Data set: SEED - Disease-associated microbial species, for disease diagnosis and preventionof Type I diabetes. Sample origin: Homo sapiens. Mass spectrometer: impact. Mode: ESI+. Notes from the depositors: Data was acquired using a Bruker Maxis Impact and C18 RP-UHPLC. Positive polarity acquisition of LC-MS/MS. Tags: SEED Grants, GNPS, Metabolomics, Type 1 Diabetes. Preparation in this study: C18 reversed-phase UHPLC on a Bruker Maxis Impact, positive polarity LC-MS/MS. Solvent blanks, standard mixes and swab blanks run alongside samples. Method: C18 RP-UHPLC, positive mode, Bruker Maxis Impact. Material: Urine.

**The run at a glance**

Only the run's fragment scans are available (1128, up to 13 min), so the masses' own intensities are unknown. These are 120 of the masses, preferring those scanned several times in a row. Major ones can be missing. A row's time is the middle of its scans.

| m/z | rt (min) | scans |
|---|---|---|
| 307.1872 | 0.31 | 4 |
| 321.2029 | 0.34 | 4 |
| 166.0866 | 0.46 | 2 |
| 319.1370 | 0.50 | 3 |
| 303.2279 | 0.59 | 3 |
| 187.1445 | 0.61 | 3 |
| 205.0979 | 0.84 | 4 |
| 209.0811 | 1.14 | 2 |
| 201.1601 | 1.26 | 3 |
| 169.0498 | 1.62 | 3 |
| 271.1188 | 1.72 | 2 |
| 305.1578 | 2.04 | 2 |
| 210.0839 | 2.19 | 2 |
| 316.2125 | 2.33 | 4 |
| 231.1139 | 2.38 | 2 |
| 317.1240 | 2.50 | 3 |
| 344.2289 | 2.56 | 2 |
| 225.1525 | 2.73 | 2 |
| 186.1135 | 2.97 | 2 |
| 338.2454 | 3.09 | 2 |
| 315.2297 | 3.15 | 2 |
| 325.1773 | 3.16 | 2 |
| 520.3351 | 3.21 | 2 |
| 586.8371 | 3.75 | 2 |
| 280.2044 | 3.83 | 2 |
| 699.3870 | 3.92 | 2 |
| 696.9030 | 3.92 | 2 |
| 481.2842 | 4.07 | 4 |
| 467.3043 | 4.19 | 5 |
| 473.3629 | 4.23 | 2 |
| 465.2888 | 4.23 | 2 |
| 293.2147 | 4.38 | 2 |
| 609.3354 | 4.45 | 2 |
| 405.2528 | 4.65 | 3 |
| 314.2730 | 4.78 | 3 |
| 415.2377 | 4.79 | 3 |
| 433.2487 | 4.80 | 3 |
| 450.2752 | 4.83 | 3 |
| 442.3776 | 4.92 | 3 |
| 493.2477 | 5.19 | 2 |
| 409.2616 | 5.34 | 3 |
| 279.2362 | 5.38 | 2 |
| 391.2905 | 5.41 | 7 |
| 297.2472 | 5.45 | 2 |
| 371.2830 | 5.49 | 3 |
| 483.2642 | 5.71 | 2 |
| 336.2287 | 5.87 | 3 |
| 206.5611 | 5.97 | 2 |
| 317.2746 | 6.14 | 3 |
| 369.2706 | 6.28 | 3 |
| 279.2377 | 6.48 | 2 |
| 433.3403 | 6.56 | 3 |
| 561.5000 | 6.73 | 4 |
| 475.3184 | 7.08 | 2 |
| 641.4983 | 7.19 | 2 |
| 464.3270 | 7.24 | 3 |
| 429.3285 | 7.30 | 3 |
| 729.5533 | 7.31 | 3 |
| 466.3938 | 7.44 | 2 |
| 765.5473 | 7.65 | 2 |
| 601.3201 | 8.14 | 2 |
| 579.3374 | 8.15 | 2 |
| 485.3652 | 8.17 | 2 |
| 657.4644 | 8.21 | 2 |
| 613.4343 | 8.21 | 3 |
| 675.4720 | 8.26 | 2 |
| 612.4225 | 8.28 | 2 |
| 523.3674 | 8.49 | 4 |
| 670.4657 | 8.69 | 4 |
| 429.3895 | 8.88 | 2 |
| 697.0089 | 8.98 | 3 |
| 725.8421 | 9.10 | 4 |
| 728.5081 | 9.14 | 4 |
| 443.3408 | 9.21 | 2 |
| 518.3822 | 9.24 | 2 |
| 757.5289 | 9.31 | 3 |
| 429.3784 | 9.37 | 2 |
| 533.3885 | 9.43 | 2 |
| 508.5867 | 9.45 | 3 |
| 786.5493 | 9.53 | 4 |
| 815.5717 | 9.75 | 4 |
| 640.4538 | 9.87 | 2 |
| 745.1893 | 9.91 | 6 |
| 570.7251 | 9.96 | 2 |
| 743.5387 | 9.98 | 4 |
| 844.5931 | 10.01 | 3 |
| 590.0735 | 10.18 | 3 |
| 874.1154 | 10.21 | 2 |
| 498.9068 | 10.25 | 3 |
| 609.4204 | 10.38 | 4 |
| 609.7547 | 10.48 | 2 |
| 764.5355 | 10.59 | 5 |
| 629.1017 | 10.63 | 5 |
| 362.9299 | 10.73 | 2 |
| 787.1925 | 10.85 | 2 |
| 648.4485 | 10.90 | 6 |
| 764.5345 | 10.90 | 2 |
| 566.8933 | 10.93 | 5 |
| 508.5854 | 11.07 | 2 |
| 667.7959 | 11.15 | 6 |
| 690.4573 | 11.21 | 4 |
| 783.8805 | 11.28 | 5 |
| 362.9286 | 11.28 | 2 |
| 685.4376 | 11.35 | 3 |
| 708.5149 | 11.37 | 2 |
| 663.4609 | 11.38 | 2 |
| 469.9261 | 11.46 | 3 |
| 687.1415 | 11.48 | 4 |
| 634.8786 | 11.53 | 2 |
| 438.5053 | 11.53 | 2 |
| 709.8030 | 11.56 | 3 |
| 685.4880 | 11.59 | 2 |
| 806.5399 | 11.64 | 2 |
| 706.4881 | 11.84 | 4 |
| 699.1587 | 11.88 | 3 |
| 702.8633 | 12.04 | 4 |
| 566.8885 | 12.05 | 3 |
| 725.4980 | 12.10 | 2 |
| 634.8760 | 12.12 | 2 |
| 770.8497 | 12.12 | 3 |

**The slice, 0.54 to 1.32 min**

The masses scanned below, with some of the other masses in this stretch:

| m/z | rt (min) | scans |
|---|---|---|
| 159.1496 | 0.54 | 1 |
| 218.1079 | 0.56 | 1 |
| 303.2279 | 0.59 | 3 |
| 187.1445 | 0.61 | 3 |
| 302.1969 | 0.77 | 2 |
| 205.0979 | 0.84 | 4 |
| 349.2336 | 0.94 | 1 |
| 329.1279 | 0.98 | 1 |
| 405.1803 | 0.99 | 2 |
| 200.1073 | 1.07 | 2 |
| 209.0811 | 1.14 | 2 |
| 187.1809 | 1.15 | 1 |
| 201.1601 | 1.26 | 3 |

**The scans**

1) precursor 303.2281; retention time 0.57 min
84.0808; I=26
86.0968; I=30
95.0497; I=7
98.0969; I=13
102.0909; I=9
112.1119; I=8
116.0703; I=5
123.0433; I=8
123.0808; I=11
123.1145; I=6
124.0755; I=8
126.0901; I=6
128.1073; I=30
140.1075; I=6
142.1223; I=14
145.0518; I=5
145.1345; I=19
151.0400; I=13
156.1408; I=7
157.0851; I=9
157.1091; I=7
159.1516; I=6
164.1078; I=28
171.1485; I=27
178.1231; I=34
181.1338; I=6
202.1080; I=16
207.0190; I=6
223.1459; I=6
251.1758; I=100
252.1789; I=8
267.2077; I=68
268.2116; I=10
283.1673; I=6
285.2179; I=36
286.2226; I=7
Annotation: Level 4: C15H30N2O4 | [M+H]+.
Peak assignments:
- m/z 285.2179 C15H29N2O3+ loss of H2O
- m/z 267.2077 C15H27N2O2+ loss of 2 H2O
- m/z 251.1758 C14H23N2O2+
- m/z 223.1459 C12H19N2O2+
- m/z 202.1080 C9H16NO4+
- m/z 171.1485 C9H19N2O+
- m/z 164.1078 C10H14NO+
- m/z 151.0400 C8H7O3+
- m/z 145.1345 C7H17N2O+
- m/z 142.1223 C8H16NO+
- m/z 140.1075 C8H14NO+
- m/z 128.1073 C7H14NO+
- m/z 124.0755 C7H10NO+
- m/z 123.0808 C8H11O+
- m/z 123.0433 C7H7O2+
- m/z 116.0703 C5H10NO2+
- m/z 112.1119 C7H14N+
- m/z 102.0909 C5H12NO+
- m/z 98.0969 C6H12N+
- m/z 95.0497 C6H7O+
- m/z 86.0968 C5H12N+
- m/z 84.0808 C5H10N+

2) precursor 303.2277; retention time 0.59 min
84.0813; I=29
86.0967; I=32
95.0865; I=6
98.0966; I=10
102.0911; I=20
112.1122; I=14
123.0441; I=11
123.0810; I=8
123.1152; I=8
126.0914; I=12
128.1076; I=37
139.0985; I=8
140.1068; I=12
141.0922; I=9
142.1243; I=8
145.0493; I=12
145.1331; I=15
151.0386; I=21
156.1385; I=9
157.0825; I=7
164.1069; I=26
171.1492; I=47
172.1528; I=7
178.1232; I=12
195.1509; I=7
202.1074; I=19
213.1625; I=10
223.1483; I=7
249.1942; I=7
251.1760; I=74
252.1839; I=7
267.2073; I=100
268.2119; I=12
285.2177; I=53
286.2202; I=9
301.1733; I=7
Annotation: Level 4: C15H30N2O4 | [M+H]+.
Peak assignments:
- m/z 285.2177 C15H29N2O3+ loss of H2O
- m/z 267.2073 C15H27N2O2+ loss of 2 H2O
- m/z 251.1760 C14H23N2O2+
- m/z 202.1074 C9H16NO4+
- m/z 171.1492 C9H19N2O+
- m/z 164.1069 C10H14NO+
- m/z 156.1385 C9H18NO+
- m/z 151.0386 C8H7O3+
- m/z 145.1331 C7H17N2O+
- m/z 145.0493 C6H9O4+
- m/z 141.0922 C8H13O2+
- m/z 140.1068 C8H14NO+
- m/z 128.1076 C7H14NO+
- m/z 126.0914 C7H12NO+
- m/z 123.0810 C8H11O+
- m/z 123.0441 C7H7O2+
- m/z 112.1122 C7H14N+
- m/z 102.0911 C5H12NO+
- m/z 98.0966 C6H12N+
- m/z 95.0865 C7H11+
- m/z 86.0967 C5H12N+
- m/z 84.0813 C5H10N+

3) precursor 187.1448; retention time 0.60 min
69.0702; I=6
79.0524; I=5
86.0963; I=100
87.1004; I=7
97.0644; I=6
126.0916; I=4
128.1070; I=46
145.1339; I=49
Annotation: Putatively N-(5-acetamidopentyl)acetamide (C9H18N2O2, [M+H]+): CC(=O)NCCCCCNC(C)=O.
Peak assignments:
- m/z 145.1339 C7H17N2O+ loss of C2H2O
- m/z 128.1070 C7H14NO+ loss of C2H5NO
- m/z 86.0963 C5H12N+

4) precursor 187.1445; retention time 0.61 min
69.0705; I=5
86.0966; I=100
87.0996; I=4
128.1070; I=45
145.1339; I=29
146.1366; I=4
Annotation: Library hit: N-(5-acetamidopentyl)acetamide; C9H18N2O2; [M+H]+; CC(=O)NCCCCCNC(C)=O.
Peak assignments:
- m/z 145.1339 C7H17N2O+ loss of C2H2O
- m/z 128.1070 C7H14NO+ loss of C2H5NO
- m/z 86.0966 C5H12N+

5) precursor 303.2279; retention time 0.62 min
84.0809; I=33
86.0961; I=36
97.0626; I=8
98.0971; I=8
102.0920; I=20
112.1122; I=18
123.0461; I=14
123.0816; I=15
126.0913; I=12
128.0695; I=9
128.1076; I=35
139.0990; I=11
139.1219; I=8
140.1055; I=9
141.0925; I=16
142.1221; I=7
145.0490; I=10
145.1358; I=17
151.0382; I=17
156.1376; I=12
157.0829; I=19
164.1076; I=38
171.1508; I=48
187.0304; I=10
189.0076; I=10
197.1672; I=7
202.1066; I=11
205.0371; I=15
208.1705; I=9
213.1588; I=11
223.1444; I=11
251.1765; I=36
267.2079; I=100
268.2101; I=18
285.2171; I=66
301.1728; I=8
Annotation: Ion formula probably C15H31N2O4+. (p = 0.54).
Peak assignments:
- m/z 285.2171 C15H29N2O3+ loss of H2O
- m/z 267.2079 C15H27N2O2+ loss of 2 H2O
- m/z 251.1765 C14H23N2O2+
- m/z 223.1444 C12H19N2O2+
- m/z 208.1705 C13H22NO+
- m/z 202.1066 C9H16NO4+
- m/z 171.1508 C9H19N2O+
- m/z 164.1076 C10H14NO+
- m/z 156.1376 C9H18NO+
- m/z 145.0490 C6H9O4+
- m/z 142.1221 C8H16NO+
- m/z 141.0925 C8H13O2+
- m/z 128.1076 C7H14NO+
- m/z 126.0913 C7H12NO+
- m/z 123.0816 C8H11O+
- m/z 112.1122 C7H14N+
- m/z 102.0920 C5H12NO+
- m/z 98.0971 C6H12N+
- m/z 86.0961 C5H12N+
- m/z 84.0809 C5H10N+

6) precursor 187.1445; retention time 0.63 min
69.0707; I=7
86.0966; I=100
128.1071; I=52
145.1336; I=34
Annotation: N-(5-acetamidopentyl)acetamide, C9H18N2O2, [M+H]+, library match (level 2). SMILES CC(=O)NCCCCCNC(C)=O.
Peak assignments:
- m/z 145.1336 C7H17N2O+ loss of C2H2O
- m/z 128.1071 C7H14NO+ loss of C2H5NO
- m/z 86.0966 C5H12N+
- m/z 69.0707 C5H9+

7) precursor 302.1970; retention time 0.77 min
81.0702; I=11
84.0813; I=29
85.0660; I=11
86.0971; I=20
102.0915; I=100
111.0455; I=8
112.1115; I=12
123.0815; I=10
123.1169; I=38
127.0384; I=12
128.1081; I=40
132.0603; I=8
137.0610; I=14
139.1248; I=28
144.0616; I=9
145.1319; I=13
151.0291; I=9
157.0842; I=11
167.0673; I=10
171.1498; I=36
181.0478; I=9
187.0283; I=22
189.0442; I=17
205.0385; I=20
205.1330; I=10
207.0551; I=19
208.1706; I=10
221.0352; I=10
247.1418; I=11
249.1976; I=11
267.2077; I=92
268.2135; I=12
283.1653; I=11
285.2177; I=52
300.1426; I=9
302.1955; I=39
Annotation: The ion is C15H28NO5+. A better scan would help confirm this.

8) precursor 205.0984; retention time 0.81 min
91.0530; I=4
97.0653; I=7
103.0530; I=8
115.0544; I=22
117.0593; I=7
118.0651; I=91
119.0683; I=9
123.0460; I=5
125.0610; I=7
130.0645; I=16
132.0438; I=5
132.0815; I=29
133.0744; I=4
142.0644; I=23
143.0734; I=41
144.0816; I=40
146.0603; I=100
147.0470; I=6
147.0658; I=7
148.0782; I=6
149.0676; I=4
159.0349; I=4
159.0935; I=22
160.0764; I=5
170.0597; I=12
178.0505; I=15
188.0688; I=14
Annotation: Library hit: Tryptophan; C11H12N2O2; [M+H]+; NC(Cc1c[nH]c2ccccc12)C(=O)O.
Peak assignments:
- m/z 170.0597 C11H8NO+ loss of H2O + NH3
- m/z 146.0603 C9H8NO+ loss of C2H5NO
- m/z 144.0816 C10H10N+ loss of CH3NO2
- m/z 143.0734 C10H9N+•
- m/z 142.0644 C10H8N+ loss of CH5NO2
- m/z 132.0815 C9H10N+ loss of C2H3NO2
- m/z 130.0645 C9H8N+ indolylmethyl (quinolinium)
- m/z 118.0651 C8H8N+ loss of C3H5NO2
- m/z 115.0544 C9H7+ loss of C2H6N2O2

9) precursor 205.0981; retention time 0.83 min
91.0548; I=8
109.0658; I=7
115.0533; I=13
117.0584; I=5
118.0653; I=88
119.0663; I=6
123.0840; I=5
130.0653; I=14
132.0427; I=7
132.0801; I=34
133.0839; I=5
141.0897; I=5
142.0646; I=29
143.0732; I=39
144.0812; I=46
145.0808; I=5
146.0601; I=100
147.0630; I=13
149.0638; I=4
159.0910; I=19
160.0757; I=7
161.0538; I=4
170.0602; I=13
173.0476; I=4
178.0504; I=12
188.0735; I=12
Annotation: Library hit: Tryptophan; C11H12N2O2; [M+H]+; NC(Cc1c[nH]c2ccccc12)C(=O)O.
Peak assignments:
- m/z 170.0602 C11H8NO+ loss of H2O + NH3
- m/z 159.0910 C10H11N2+ tryptophan immonium
- m/z 146.0601 C9H8NO+ loss of C2H5NO
- m/z 144.0812 C10H10N+ loss of CH3NO2
- m/z 143.0732 C10H9N+•
- m/z 142.0646 C10H8N+ loss of CH5NO2
- m/z 132.0801 C9H10N+ loss of C2H3NO2
- m/z 130.0653 C9H8N+ indolylmethyl (quinolinium)
- m/z 118.0653 C8H8N+ loss of C3H5NO2
- m/z 91.0548 C7H7+

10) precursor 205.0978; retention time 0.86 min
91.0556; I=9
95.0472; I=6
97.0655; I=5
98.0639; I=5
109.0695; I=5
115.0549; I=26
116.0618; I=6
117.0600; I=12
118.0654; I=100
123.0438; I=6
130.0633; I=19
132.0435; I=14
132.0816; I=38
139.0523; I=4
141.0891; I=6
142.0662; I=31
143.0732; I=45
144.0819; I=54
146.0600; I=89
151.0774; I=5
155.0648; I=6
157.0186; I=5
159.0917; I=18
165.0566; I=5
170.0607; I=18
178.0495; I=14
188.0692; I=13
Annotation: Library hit: Tryptophan; C11H12N2O2; [M+H]+; NC(Cc1c[nH]c2ccccc12)C(=O)O.
Peak assignments:
- m/z 170.0607 C11H8NO+ loss of H2O + NH3
- m/z 159.0917 C10H11N2+ tryptophan immonium
- m/z 146.0600 C9H8NO+ loss of C2H5NO
- m/z 144.0819 C10H10N+ loss of CH3NO2
- m/z 143.0732 C10H9N+•
- m/z 142.0662 C10H8N+ loss of CH5NO2
- m/z 132.0816 C9H10N+ loss of C2H3NO2
- m/z 118.0654 C8H8N+ loss of C3H5NO2
- m/z 115.0549 C9H7+ loss of C2H6N2O2
- m/z 91.0556 C7H7+

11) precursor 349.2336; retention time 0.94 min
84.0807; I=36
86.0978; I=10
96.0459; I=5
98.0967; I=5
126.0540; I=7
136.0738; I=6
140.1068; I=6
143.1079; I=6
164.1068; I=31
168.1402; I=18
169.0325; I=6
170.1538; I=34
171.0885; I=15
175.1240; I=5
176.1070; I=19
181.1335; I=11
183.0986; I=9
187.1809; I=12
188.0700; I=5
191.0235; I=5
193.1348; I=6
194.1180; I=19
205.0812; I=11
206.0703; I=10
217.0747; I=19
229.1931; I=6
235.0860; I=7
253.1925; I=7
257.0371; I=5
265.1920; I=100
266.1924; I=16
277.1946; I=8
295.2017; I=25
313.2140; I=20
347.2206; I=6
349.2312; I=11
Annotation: Likely formula C16H32N2O6 ([M+H]+, ion C16H33N2O6+). (p = 0.78).
Peak assignments:
- m/z 349.2312 C16H33N2O6+ (precursor)
- m/z 313.2140 C16H29N2O4+ loss of 2 H2O
- m/z 295.2017 C16H27N2O3+ loss of 3 H2O
- m/z 265.1920 C15H25N2O2+
- m/z 253.1925 C14H25N2O2+
- m/z 229.1931 C12H25N2O2+
- m/z 205.0812 C7H13N2O5+
- m/z 188.0700 C11H10NO2+
- m/z 187.1809 C10H23N2O+
- m/z 183.0986 C5H15N2O5+
- m/z 181.1335 C10H17N2O+
- m/z 176.1070 C11H14NO+
- m/z 175.1240 C11H15N2+
- m/z 170.1538 C10H20NO+
- m/z 164.1068 C10H14NO+
- m/z 143.1079 C8H15O2+
- m/z 140.1068 C8H14NO+
- m/z 98.0967 C6H12N+
- m/z 86.0978 C5H12N+
- m/z 84.0807 C5H10N+

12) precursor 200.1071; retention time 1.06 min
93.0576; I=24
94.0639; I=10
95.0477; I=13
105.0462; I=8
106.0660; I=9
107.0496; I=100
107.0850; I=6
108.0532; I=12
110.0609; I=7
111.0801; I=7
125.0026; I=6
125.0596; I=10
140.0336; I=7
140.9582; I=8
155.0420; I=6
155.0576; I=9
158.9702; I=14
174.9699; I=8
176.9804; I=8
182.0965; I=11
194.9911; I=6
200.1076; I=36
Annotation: Likely formula C13H13NO ([M+H]+, ion C13H14NO+). A better scan would help confirm this. (p = 0.77).
Peak assignments:
- m/z 200.1076 C13H14NO+ (precursor)
- m/z 182.0965 C13H12N+ loss of H2O
- m/z 111.0801 C7H11O+ loss of C6H3N
- m/z 110.0609 C6H8NO+ loss of C7H6
- m/z 107.0850 C8H11+ loss of C5H3NO
- m/z 107.0496 C7H7O+ loss of C6H7N
- m/z 106.0660 C7H8N+ loss of C6H6O
- m/z 93.0576 C6H7N+•
Ranked candidates for C13H13NO [M+H]+:
- 4-(2-pyridin-2-ylethyl)phenol, Oc1ccc(CCc2ccccn2)cc1 11%
- not listed 89%

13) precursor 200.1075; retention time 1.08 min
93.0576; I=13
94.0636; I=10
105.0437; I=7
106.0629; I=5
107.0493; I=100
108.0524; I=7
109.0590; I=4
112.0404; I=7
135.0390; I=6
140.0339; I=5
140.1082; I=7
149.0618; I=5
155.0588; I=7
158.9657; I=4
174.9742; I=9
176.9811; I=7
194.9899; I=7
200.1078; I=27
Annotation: Likely formula C13H13NO ([M+H]+, ion C13H14NO+). A better scan would help confirm this. (p = 0.77).
Peak assignments:
- m/z 200.1078 C13H14NO+ (precursor)
- m/z 107.0493 C7H7O+ loss of C6H7N
- m/z 93.0576 C6H7N+•
Ranked candidates for C13H13NO [M+H]+:
- 4-(2-pyridin-2-ylethyl)phenol, Oc1ccc(CCc2ccccn2)cc1 11%
- not listed 89%

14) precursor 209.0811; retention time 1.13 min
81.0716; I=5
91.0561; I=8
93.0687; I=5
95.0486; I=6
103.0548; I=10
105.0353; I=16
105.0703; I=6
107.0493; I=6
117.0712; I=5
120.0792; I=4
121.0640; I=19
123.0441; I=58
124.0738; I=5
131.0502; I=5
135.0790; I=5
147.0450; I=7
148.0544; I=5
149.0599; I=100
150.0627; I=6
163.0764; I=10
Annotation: The ion is C11H13O4+. (p = 1.00).
Peak assignments:
- m/z 163.0764 C10H11O2+ loss of CH2O2
- m/z 149.0599 C9H9O2+ loss of C2H4O2
- m/z 147.0450 C9H7O2+ loss of C2H6O2
- m/z 131.0502 C9H7O+ loss of C2H6O3
- m/z 123.0441 C7H7O2+ loss of C4H6O2
- m/z 121.0640 C8H9O+ loss of C3H4O3
- m/z 117.0712 C9H9+ loss of C2H4O4
- m/z 107.0493 C7H7O+
- m/z 105.0703 C8H9+
- m/z 103.0548 C8H7+
- m/z 95.0486 C6H7O+

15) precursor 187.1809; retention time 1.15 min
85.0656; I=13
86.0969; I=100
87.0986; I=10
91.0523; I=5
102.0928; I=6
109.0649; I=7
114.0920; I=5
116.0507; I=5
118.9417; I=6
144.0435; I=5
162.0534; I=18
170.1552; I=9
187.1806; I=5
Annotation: Likely formula C10H22N2O ([M+H]+, ion C10H23N2O+). A better scan would help confirm this. (p = 0.92).
Peak assignments:
- m/z 187.1806 C10H23N2O+ (precursor)
- m/z 170.1552 C10H20NO+ loss of NH3
- m/z 114.0920 C6H12NO+ loss of C4H11N
- m/z 86.0969 C5H12N+
- m/z 85.0656 C5H9O+

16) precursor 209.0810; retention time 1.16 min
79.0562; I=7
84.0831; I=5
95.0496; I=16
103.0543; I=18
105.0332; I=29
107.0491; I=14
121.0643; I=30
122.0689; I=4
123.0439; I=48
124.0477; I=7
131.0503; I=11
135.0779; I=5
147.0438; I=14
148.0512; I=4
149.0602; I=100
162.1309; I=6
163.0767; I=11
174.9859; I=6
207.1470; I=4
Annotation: The ion is C11H13O4+. (p = 0.99).
Peak assignments:
- m/z 163.0767 C10H11O2+ loss of CH2O2
- m/z 149.0602 C9H9O2+ loss of C2H4O2
- m/z 147.0438 C9H7O2+ loss of C2H6O2
- m/z 131.0503 C9H7O+ loss of C2H6O3
- m/z 123.0439 C7H7O2+ loss of C4H6O2
- m/z 121.0643 C8H9O+ loss of C3H4O3
- m/z 107.0491 C7H7O+
- m/z 105.0332 C7H5O+
- m/z 103.0543 C8H7+
- m/z 95.0496 C6H7O+

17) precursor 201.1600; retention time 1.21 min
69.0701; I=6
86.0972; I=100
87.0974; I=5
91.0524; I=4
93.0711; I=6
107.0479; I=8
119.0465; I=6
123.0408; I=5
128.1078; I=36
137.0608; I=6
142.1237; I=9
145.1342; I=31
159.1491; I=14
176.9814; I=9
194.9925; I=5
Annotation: Level 3: C10H20N2O2 | [M+H]+ | CCC(=O)NCCCCCNC(C)=O or isomer.
Peak assignments:
- m/z 159.1491 C8H19N2O+ loss of C2H2O
- m/z 145.1342 C7H17N2O+ loss of C3H4O
- m/z 142.1237 C8H16NO+ loss of C2H5NO
- m/z 128.1078 C7H14NO+ loss of C3H7NO
- m/z 86.0972 C5H12N+
- m/z 69.0701 C5H9+

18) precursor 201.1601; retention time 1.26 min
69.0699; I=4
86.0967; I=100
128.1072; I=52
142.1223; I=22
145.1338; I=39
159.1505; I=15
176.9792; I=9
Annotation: [M+H]+ of C10H20N2O2; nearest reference CCC(=O)NCCCCCNC(C)=O, or a close isomer.
Peak assignments:
- m/z 159.1505 C8H19N2O+ loss of C2H2O
- m/z 145.1338 C7H17N2O+ loss of C3H4O
- m/z 142.1223 C8H16NO+ loss of C2H5NO
- m/z 128.1072 C7H14NO+ loss of C3H7NO
- m/z 86.0967 C5H12N+
- m/z 69.0699 C5H9+

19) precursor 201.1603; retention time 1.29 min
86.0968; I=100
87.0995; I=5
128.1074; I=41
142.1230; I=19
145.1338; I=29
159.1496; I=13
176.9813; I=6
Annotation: [M+H]+ of C10H20N2O2; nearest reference CCC(=O)NCCCCCNC(C)=O, or a close isomer.
Peak assignments:
- m/z 159.1496 C8H19N2O+ loss of C2H2O
- m/z 145.1338 C7H17N2O+ loss of C3H4O
- m/z 142.1230 C8H16NO+ loss of C2H5NO
- m/z 128.1074 C7H14NO+ loss of C3H7NO
- m/z 86.0968 C5H12N+

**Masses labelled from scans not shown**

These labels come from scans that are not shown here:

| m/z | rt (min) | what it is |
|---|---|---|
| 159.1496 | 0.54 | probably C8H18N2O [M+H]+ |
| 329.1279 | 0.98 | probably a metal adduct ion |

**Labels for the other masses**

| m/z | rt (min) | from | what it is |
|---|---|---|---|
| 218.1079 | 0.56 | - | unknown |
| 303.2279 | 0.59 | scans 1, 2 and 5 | probably C15H30N2O4 [M+H]+ |
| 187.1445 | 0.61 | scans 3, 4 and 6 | putatively N-(5-acetamidopentyl)acetamide, C9H18N2O2 [M+H]+ |
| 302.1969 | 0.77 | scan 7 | probably C15H28NO5+ |
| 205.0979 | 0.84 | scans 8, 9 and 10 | putatively Tryptophan, C11H12N2O2 [M+H]+ |
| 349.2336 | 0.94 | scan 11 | probably C16H32N2O6 [M+H]+ |
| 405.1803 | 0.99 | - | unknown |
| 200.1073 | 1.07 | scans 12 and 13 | probably C13H13NO [M+H]+ |
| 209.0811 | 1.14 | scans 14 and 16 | C11H13O4+ |
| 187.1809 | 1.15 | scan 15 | probably C10H22N2O [M+H]+ |
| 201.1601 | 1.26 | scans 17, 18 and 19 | tentatively CCC(=O)NCCCCCNC(C)=O or an isomer, C10H20N2O2 [M+H]+ |